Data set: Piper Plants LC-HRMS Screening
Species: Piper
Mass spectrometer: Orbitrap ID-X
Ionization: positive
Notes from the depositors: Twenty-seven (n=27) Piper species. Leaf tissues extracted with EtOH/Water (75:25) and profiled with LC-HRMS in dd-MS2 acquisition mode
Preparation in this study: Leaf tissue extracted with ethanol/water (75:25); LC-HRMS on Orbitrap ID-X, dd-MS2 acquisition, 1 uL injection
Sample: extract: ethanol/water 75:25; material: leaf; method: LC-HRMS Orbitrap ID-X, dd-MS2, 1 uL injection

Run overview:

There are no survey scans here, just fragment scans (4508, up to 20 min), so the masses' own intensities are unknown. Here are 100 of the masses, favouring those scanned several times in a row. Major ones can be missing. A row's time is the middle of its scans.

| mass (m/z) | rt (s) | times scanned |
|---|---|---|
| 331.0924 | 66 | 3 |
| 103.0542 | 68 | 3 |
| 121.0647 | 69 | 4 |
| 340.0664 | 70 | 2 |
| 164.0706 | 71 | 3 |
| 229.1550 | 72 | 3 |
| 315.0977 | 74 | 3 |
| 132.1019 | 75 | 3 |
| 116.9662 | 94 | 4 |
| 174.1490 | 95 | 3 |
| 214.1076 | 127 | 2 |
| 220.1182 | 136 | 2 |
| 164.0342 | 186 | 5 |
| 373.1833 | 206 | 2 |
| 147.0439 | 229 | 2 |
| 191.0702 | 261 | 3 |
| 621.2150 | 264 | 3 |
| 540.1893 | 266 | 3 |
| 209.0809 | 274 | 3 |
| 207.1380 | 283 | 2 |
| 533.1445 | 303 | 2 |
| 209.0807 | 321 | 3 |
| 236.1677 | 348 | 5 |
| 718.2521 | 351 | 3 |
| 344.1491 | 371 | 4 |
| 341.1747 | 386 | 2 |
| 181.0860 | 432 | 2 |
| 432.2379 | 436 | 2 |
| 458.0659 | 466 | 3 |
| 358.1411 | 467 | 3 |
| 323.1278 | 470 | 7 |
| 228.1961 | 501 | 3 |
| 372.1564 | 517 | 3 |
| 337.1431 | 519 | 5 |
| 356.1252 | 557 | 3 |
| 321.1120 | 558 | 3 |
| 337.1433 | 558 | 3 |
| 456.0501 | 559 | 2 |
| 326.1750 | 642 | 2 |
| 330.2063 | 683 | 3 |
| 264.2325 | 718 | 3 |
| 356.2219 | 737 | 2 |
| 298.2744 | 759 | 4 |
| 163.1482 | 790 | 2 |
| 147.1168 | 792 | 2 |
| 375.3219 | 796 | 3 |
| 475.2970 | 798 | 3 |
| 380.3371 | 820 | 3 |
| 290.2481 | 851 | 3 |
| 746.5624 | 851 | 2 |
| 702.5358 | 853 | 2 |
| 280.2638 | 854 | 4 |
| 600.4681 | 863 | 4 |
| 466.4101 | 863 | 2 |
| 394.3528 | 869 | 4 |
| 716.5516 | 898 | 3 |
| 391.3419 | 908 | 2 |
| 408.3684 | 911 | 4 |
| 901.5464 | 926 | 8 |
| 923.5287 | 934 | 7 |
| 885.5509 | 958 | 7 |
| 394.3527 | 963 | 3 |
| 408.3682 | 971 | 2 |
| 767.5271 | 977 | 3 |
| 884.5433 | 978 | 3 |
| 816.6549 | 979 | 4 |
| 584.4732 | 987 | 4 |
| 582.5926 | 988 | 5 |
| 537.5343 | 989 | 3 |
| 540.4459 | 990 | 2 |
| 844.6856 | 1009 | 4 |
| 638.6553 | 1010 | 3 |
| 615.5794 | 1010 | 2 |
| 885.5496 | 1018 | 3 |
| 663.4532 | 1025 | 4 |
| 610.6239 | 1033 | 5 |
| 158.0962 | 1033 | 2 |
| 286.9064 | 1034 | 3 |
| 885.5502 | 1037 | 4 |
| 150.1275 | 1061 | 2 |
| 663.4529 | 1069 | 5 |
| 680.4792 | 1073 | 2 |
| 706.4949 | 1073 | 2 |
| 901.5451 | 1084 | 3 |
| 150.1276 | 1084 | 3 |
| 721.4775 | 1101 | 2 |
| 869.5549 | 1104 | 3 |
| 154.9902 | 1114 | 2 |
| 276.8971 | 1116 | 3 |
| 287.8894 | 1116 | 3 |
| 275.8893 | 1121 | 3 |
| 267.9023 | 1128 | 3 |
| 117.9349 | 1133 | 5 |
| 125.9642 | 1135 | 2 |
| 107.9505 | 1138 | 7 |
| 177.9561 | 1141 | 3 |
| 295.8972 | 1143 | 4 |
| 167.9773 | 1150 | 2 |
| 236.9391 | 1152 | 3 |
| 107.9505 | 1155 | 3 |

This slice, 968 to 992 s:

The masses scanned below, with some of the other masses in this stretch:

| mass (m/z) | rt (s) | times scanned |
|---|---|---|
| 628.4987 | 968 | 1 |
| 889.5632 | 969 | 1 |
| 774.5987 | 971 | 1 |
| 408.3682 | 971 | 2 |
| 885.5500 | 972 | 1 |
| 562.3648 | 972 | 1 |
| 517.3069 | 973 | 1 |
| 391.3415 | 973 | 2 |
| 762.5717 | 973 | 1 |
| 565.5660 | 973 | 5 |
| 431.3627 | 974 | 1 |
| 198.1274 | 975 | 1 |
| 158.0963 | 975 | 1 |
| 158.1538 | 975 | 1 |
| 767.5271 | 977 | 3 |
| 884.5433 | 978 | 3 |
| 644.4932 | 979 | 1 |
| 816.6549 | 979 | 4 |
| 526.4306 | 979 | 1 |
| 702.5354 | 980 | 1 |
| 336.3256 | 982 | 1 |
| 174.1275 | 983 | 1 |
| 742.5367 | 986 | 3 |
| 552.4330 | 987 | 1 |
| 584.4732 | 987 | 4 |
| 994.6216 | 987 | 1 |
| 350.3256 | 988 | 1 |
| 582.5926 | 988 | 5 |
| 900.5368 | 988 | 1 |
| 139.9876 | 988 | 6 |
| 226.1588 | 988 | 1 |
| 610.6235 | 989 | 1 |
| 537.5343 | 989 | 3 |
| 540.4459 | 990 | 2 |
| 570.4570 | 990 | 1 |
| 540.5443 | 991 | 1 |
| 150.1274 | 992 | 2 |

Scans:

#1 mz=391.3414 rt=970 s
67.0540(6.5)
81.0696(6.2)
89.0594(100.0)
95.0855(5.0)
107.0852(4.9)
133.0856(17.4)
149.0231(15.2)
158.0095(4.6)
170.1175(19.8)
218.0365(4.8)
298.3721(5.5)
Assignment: Ion C22H47O5+, likely [M+H]+ of C22H46O5; structure open.
Chance of each structure for C22H46O5 [M+H]+:
- 2-[2-[2-(2-tetradecoxyethoxy)ethoxy]ethoxy]ethanol, CCCCCCCCCCCCCCOCCOCCOCCOCCO: 0.48
- CCCCCCCCCCC(C)CCOCCOCCOCCOCCO (in silico): 0.03
- not listed: 0.49
Assigned peaks:
- m/z 67.0540 C5H7+
- m/z 81.0696 C6H9+
- m/z 95.0855 C7H11+
- m/z 107.0852 C8H11+

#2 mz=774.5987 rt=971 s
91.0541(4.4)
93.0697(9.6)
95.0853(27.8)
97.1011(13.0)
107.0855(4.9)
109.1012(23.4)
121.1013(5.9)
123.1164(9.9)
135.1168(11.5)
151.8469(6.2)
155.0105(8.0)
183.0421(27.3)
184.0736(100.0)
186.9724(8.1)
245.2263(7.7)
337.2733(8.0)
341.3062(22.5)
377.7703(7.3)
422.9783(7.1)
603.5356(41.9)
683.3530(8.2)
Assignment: PC 35:1, C43H84NO8P, [M+H]+; phosphatidylcholine by its class-specific fragments.
Assigned peaks:
- m/z 91.0541 C7H7+
- m/z 93.0697 C7H9+
- m/z 95.0853 C7H11+
- m/z 97.1011 C7H13+
- m/z 107.0855 C8H11+
- m/z 109.1012 C8H13+
- m/z 121.1013 C9H13+
- m/z 123.1164 C9H15+
- m/z 135.1168 C10H15+
- m/z 155.0105 C3H8O5P+
- m/z 183.0421 C5H12O5P+
- m/z 184.0736 C5H15NO4P+
- m/z 245.2263 C18H29+
- m/z 337.2733 C21H37O3+
- m/z 341.3062 C24H39N+•
- m/z 603.5356 C39H71O4+

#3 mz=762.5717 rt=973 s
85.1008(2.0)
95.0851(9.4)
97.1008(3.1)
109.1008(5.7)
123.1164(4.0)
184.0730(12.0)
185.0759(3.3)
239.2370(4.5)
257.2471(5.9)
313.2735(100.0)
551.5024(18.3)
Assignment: Tentatively CCCCCCCCCCCCCCCC(=O)OCC(COC1OC(C(=O)O)C(O)C(O)C1O)OC(=O)CCCCCCCCCCCCCCC or a related isomer (C41H76O11, [M+NH4]+). Likely class: Fatty Acyls.
Assigned peaks:
- m/z 95.0851 C7H11+
- m/z 109.1008 C8H13+
- m/z 123.1164 C9H15+
- m/z 239.2370 C16H31O+
- m/z 257.2471 C16H33O2+
- m/z 313.2735 C19H37O3+
- m/z 551.5024 C35H67O4+

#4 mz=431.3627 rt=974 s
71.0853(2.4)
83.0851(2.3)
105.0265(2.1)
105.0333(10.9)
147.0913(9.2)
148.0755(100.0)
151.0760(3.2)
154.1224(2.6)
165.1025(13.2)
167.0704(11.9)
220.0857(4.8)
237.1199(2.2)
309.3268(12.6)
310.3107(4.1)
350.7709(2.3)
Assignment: Ion C27H47N2O2+, likely [M+H]+ of C27H46N2O2; structure open. Likely class: Benzene and substituted derivatives.
Assigned peaks:
- m/z 105.0333 C7H5O+
- m/z 147.0913 C9H11N2+
- m/z 148.0755 C9H10NO+
- m/z 165.1025 C9H13N2O+
- m/z 309.3268 C20H41N2+ (loss of C7H6O2)
- m/z 310.3107 C20H40NO+ (loss of C7H7NO)

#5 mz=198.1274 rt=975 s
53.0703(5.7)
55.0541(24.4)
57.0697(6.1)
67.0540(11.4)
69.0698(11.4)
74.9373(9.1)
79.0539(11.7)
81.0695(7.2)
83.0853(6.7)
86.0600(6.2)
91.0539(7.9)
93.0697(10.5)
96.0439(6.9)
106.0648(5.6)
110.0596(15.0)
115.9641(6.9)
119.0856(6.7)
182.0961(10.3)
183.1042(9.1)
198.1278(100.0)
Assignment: Tentative composition C14H16N+.
Assigned peaks:
- m/z 55.0541 C4H7+ (loss of C10H9N)
- m/z 57.0697 C4H9+ (loss of C10H7N)
- m/z 67.0540 C5H7+ (loss of C9H9N)
- m/z 69.0698 C5H9+ (loss of C9H7N)
- m/z 79.0539 C6H7+ (loss of C8H9N)
- m/z 81.0695 C6H9+ (loss of C8H7N)
- m/z 83.0853 C6H11+ (loss of C8H5N)
- m/z 91.0539 C7H7+ (loss of C7H9N)
- m/z 93.0697 C7H9+ (loss of C7H7N)
- m/z 106.0648 C7H8N+ (loss of C7H8)
- m/z 119.0856 C9H11+ (loss of C5H5N)
- m/z 182.0961 C13H12N+ (loss of CH4)
- m/z 183.1042 C13H13N+•
- m/z 198.1278 C14H16N+ (precursor)

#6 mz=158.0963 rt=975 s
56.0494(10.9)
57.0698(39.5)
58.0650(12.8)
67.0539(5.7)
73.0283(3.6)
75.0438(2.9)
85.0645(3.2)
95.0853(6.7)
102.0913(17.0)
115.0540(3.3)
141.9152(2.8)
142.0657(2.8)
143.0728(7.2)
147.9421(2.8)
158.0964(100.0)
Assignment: Tentative composition C11H12N+.

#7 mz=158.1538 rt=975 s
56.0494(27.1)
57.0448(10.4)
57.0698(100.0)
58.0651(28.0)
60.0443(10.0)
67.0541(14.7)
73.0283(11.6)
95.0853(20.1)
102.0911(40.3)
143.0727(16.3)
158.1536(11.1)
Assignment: Composition C9H20NO+; not identified further.
Chance of each structure for C9H19NO [M+H]+:
- N,N-dibutylformamide, CCCCN(C=O)CCCC: 0.16
- not listed: 0.84
Assigned peaks:
- m/z 56.0494 C3H6N+ (loss of C6H14O)
- m/z 57.0698 C4H9+ (loss of C5H11NO)
- m/z 58.0651 C3H8N+ (loss of C6H12O)
- m/z 60.0443 C2H6NO+ (loss of C7H14)
- m/z 67.0541 C5H7+
- m/z 95.0853 C7H11+
- m/z 102.0911 C5H12NO+ (loss of C4H8)
- m/z 158.1536 C9H20NO+ (precursor)

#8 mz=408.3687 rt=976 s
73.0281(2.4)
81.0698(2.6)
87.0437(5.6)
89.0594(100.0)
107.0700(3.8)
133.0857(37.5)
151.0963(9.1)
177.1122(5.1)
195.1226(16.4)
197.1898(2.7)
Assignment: Appears at about the same time as scan 1, and together they fit one molecule, C22H46O5, as [M+H]+ there and [M+NH4]+ here. Tentatively 2-[2-[2-(2-tetradecoxyethoxy)ethoxy]ethoxy]ethanol, CCCCCCCCCCCCCCOCCOCCOCCOCCO or a related isomer (C22H46O5, [M+NH4]+).
Assigned peaks:
- m/z 87.0437 C4H7O2+
- m/z 151.0963 C6H15O4+
- m/z 195.1226 C8H19O5+

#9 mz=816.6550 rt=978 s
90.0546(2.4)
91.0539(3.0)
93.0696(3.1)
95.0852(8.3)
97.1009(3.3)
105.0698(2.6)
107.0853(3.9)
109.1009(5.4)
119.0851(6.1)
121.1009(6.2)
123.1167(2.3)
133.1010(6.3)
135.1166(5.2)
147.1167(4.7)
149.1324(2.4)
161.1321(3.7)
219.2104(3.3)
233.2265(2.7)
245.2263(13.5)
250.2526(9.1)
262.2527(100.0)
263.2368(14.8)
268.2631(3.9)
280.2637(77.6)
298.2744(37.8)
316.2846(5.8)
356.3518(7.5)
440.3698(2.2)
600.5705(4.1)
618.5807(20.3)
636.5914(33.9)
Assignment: [M+H]+ of HexCer 40:1;O4, C46H89NO10.
Assigned peaks:
- m/z 95.0852 C7H11+
- m/z 109.1009 C8H13+
- m/z 119.0851 C9H11+
- m/z 121.1009 C9H13+
- m/z 133.1010 C10H13+
- m/z 135.1166 C10H15+
- m/z 147.1167 C11H15+
- m/z 245.2263 C18H29+
- m/z 250.2526 C17H32N+
- m/z 262.2527 C18H32N+
- m/z 263.2368 C18H31O+
- m/z 280.2637 C18H34NO+
- m/z 298.2744 C18H36NO2+
- m/z 316.2846 C18H38NO3+
- m/z 356.3518 C22H46NO2+
- m/z 618.5807 C40H76NO3+ (loss of C6H14O7)
- m/z 636.5914 C40H78NO4+ (loss of C6H12O6)

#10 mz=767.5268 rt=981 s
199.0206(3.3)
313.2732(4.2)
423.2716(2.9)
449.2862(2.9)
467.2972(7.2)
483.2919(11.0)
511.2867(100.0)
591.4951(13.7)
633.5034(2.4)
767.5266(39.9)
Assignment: Elutes with scan 3, and the two masses fit one molecule, C41H76O11, as [M+NH4]+ there and [M+Na]+ here. That would make the ion C41H76NaO11+.
Assigned peaks:
- m/z 313.2732 C19H37O3+
- m/z 467.2972 C24H44NaO7+
- m/z 483.2919 C24H44NaO8+
- m/z 511.2867 C25H44NaO9+
- m/z 591.4951 C35H68NaO5+ (loss of C6H8O6)
- m/z 767.5266 C41H76NaO11+ (precursor)

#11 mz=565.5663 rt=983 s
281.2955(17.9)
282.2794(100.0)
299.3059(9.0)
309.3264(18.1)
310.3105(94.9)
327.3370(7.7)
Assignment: [M+H]+ of C36H72N2O2; probably N-[2-(hexadecanoylamino)ethyl]octadecanamide, CCCCCCCCCCCCCCCCCC(=O)NCCNC(=O)CCCCCCCCCCCCCCC or a near isomer.
Assigned peaks:
- m/z 281.2955 C18H37N2+
- m/z 282.2794 C18H36NO+
- m/z 299.3059 C18H39N2O+
- m/z 309.3264 C20H41N2+
- m/z 310.3105 C20H40NO+
- m/z 327.3370 C20H43N2O+

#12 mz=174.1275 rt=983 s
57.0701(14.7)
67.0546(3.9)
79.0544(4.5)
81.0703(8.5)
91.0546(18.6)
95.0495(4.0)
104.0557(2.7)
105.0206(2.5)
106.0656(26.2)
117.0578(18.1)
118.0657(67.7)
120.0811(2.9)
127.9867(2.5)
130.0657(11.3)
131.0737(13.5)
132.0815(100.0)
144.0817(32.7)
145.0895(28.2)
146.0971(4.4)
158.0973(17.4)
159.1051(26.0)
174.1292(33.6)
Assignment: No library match. No confident formula. Mass differences fit C4H8 to 118.0657, C5H8 to 106.0656. By mass alone: 91.0546 C7H7+, 81.0703 C6H9+, 57.0701 C4H9+.

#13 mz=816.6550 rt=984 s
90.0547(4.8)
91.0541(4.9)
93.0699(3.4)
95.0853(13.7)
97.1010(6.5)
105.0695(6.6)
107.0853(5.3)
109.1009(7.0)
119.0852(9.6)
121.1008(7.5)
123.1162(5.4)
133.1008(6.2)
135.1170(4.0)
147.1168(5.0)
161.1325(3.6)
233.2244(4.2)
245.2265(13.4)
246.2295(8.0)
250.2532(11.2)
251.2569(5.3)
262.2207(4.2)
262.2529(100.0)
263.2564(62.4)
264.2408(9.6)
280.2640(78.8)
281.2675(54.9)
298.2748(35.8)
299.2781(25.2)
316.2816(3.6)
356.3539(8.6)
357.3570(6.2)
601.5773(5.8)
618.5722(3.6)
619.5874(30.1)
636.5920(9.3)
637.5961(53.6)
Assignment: Ion C46H90NO10+, likely [M+H]+ of C46H89NO10; structure open.
Assigned peaks:
- m/z 90.0547 C3H8NO2+
- m/z 91.0541 C7H7+
- m/z 95.0853 C7H11+
- m/z 97.1010 C7H13+
- m/z 105.0695 C8H9+
- m/z 107.0853 C8H11+
- m/z 109.1009 C8H13+
- m/z 119.0852 C9H11+
- m/z 121.1008 C9H13+
- m/z 123.1162 C9H15+
- m/z 133.1008 C10H13+
- m/z 135.1170 C10H15+
- m/z 147.1168 C11H15+
- m/z 245.2265 C18H29+
- m/z 250.2532 C17H32N+
- m/z 262.2529 C18H32N+
- m/z 280.2640 C18H34NO+
- m/z 601.5773 C37H77O5+
- m/z 636.5920 C40H78NO4+ (loss of C6H12O6)

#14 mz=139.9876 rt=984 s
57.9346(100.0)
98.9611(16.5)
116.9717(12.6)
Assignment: Likely inorganic or metal-containing ion.

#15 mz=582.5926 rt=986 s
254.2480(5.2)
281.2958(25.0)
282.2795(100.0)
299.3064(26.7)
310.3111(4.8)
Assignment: Tentative composition C36H76N3O2+.
Chance of each structure for C36H72N2O2 [M+NH4]+:
- N-[2-(hexadecanoylamino)ethyl]octadecanamide, CCCCCCCCCCCCCCCCCC(=O)NCCNC(=O)CCCCCCCCCCCCCCC: 0.43
- not listed: 0.57
Assigned peaks:
- m/z 254.2480 C16H32NO+
- m/z 282.2795 C18H36NO+
- m/z 299.3064 C18H39N2O+
- m/z 310.3111 C20H40NO+

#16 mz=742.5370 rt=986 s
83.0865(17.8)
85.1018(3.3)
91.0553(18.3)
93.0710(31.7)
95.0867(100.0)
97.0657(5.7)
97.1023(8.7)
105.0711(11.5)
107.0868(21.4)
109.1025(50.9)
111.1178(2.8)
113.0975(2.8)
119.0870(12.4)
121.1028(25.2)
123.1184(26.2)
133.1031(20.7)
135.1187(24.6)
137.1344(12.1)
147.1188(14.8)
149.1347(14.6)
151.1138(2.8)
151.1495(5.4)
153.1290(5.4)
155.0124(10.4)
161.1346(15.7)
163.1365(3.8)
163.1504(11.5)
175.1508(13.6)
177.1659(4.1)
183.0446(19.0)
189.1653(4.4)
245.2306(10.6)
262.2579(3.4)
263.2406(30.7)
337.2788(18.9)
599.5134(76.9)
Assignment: Composition C41H77NO8P+; not identified further.

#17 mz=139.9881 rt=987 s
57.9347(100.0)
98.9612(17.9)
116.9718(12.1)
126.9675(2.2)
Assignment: Likely inorganic or metal-containing ion.

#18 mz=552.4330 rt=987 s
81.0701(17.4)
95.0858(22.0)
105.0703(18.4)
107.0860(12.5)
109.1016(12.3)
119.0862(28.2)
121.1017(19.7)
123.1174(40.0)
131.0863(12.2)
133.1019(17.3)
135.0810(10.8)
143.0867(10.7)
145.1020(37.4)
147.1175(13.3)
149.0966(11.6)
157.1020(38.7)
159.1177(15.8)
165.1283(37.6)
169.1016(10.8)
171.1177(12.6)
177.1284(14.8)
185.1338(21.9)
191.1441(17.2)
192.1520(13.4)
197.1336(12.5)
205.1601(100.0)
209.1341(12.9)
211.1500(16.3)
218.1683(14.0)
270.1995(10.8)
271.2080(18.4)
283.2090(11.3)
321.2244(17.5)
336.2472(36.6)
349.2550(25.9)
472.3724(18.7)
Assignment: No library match. No confident formula. By mass alone: 109.1016 C8H13+, 105.0703 C8H9+, 95.0858 C7H11+, 81.0701 C6H9+.

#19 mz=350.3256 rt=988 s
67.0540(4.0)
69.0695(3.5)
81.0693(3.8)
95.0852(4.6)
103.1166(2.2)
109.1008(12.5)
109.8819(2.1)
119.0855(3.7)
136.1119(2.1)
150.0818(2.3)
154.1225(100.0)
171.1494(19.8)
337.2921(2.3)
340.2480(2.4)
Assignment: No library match. No confident formula. By mass alone: 109.1008 C8H13+.

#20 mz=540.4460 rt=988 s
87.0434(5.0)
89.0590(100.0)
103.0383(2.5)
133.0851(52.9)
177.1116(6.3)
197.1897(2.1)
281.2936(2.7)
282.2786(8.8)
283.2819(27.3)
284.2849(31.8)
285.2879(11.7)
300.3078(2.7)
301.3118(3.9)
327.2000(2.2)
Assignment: Tentatively CCCCCCCCCCCCCCOCCOCCOCCOCCOCCOCCOCCO or a related isomer (C28H58O8, [M+NH4]+). A better scan would help confirm this.
Assigned peaks:
- m/z 87.0434 C4H7O2+
- m/z 282.2786 C18H36NO+

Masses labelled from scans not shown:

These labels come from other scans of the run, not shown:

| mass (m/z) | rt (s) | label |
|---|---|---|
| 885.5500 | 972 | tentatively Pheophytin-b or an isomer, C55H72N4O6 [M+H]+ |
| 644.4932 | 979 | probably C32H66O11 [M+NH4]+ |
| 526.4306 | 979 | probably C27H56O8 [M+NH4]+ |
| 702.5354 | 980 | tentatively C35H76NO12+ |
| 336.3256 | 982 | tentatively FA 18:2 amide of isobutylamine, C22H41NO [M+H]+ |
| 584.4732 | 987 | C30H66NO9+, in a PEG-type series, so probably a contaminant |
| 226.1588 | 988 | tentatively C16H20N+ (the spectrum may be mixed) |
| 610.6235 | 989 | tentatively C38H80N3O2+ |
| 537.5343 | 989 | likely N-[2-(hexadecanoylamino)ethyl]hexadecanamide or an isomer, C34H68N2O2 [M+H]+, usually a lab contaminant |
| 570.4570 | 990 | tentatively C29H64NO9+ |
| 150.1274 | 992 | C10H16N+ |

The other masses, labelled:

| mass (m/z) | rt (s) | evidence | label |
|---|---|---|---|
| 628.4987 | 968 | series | likely an ethoxylated polymer, in a series with steps of C2H4O |
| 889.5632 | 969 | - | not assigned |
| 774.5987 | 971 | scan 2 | PC 35:1, C43H84NO8P [M+H]+ |
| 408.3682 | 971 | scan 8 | tentatively 2-[2-[2-(2-tetradecoxyethoxy)ethoxy]ethoxy]ethanol or an isomer, C22H46O5 [M+NH4]+, usually a lab contaminant |
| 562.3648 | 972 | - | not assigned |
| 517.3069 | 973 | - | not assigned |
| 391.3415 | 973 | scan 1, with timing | probably [M+H]+ of the molecule that gives 408.3682 (C22H46O5), usually a lab contaminant |
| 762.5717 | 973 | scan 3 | tentatively CCCCCCCCCCCCCCCC(=O)OCC(COC1OC(C(=O)O)C(O)C(O)C1O)OC(=O)CCCCCCCCCCCCCCC or an isomer, C41H76O11 [M+NH4]+ |
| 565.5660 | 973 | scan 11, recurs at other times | likely N-[2-(hexadecanoylamino)ethyl]octadecanamide or an isomer, C36H72N2O2 [M+H]+, usually a lab contaminant (perhaps background, or a peak's tail) |
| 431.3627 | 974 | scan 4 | probably C27H46N2O2 [M+H]+ |
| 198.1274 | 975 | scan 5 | tentatively C14H16N+ |
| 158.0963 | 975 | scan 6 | tentatively C11H12N+ |
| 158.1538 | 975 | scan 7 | C9H20NO+ |
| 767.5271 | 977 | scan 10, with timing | probably [M+Na]+ of the molecule that gives 762.5717 (C41H76O11) |
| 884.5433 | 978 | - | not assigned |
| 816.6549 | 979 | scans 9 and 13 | HexCer 40:1;O4, C46H89NO10 [M+H]+ |
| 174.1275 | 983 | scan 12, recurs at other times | not assigned (perhaps background, or a peak's tail) |
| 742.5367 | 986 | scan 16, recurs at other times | probably C41H77NO8P+ (perhaps background, or a peak's tail) |
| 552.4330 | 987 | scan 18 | not assigned |
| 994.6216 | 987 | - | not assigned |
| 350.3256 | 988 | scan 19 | not assigned |
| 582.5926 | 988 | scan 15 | tentatively C36H76N3O2+ |
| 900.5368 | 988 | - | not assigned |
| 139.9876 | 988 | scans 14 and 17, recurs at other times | probably an inorganic or metal-containing ion (perhaps background, or a peak's tail) |
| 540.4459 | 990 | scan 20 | tentatively CCCCCCCCCCCCCCOCCOCCOCCOCCOCCOCCOCCO or an isomer, C28H58O8 [M+NH4]+, usually a lab contaminant |
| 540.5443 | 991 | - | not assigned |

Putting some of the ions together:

- At 971 s, 2 masses probably come from one molecule, tentatively 2-[2-[2-(2-tetradecoxyethoxy)ethoxy]ethoxy]ethanol or an isomer (C22H46O5), usually a lab contaminant: 408.3682 [M+NH4]+ and 391.3415 [M+H]+.
- At 973 s, 2 masses probably come from one molecule, tentatively CCCCCCCCCCCCCCCC(=O)OCC(COC1OC(C(=O)O)C(O)C(O)C1O)OC(=O)CCCCCCCCCCCCCCC or an isomer (C41H76O11): 762.5717 [M+NH4]+ and 767.5271 [M+Na]+.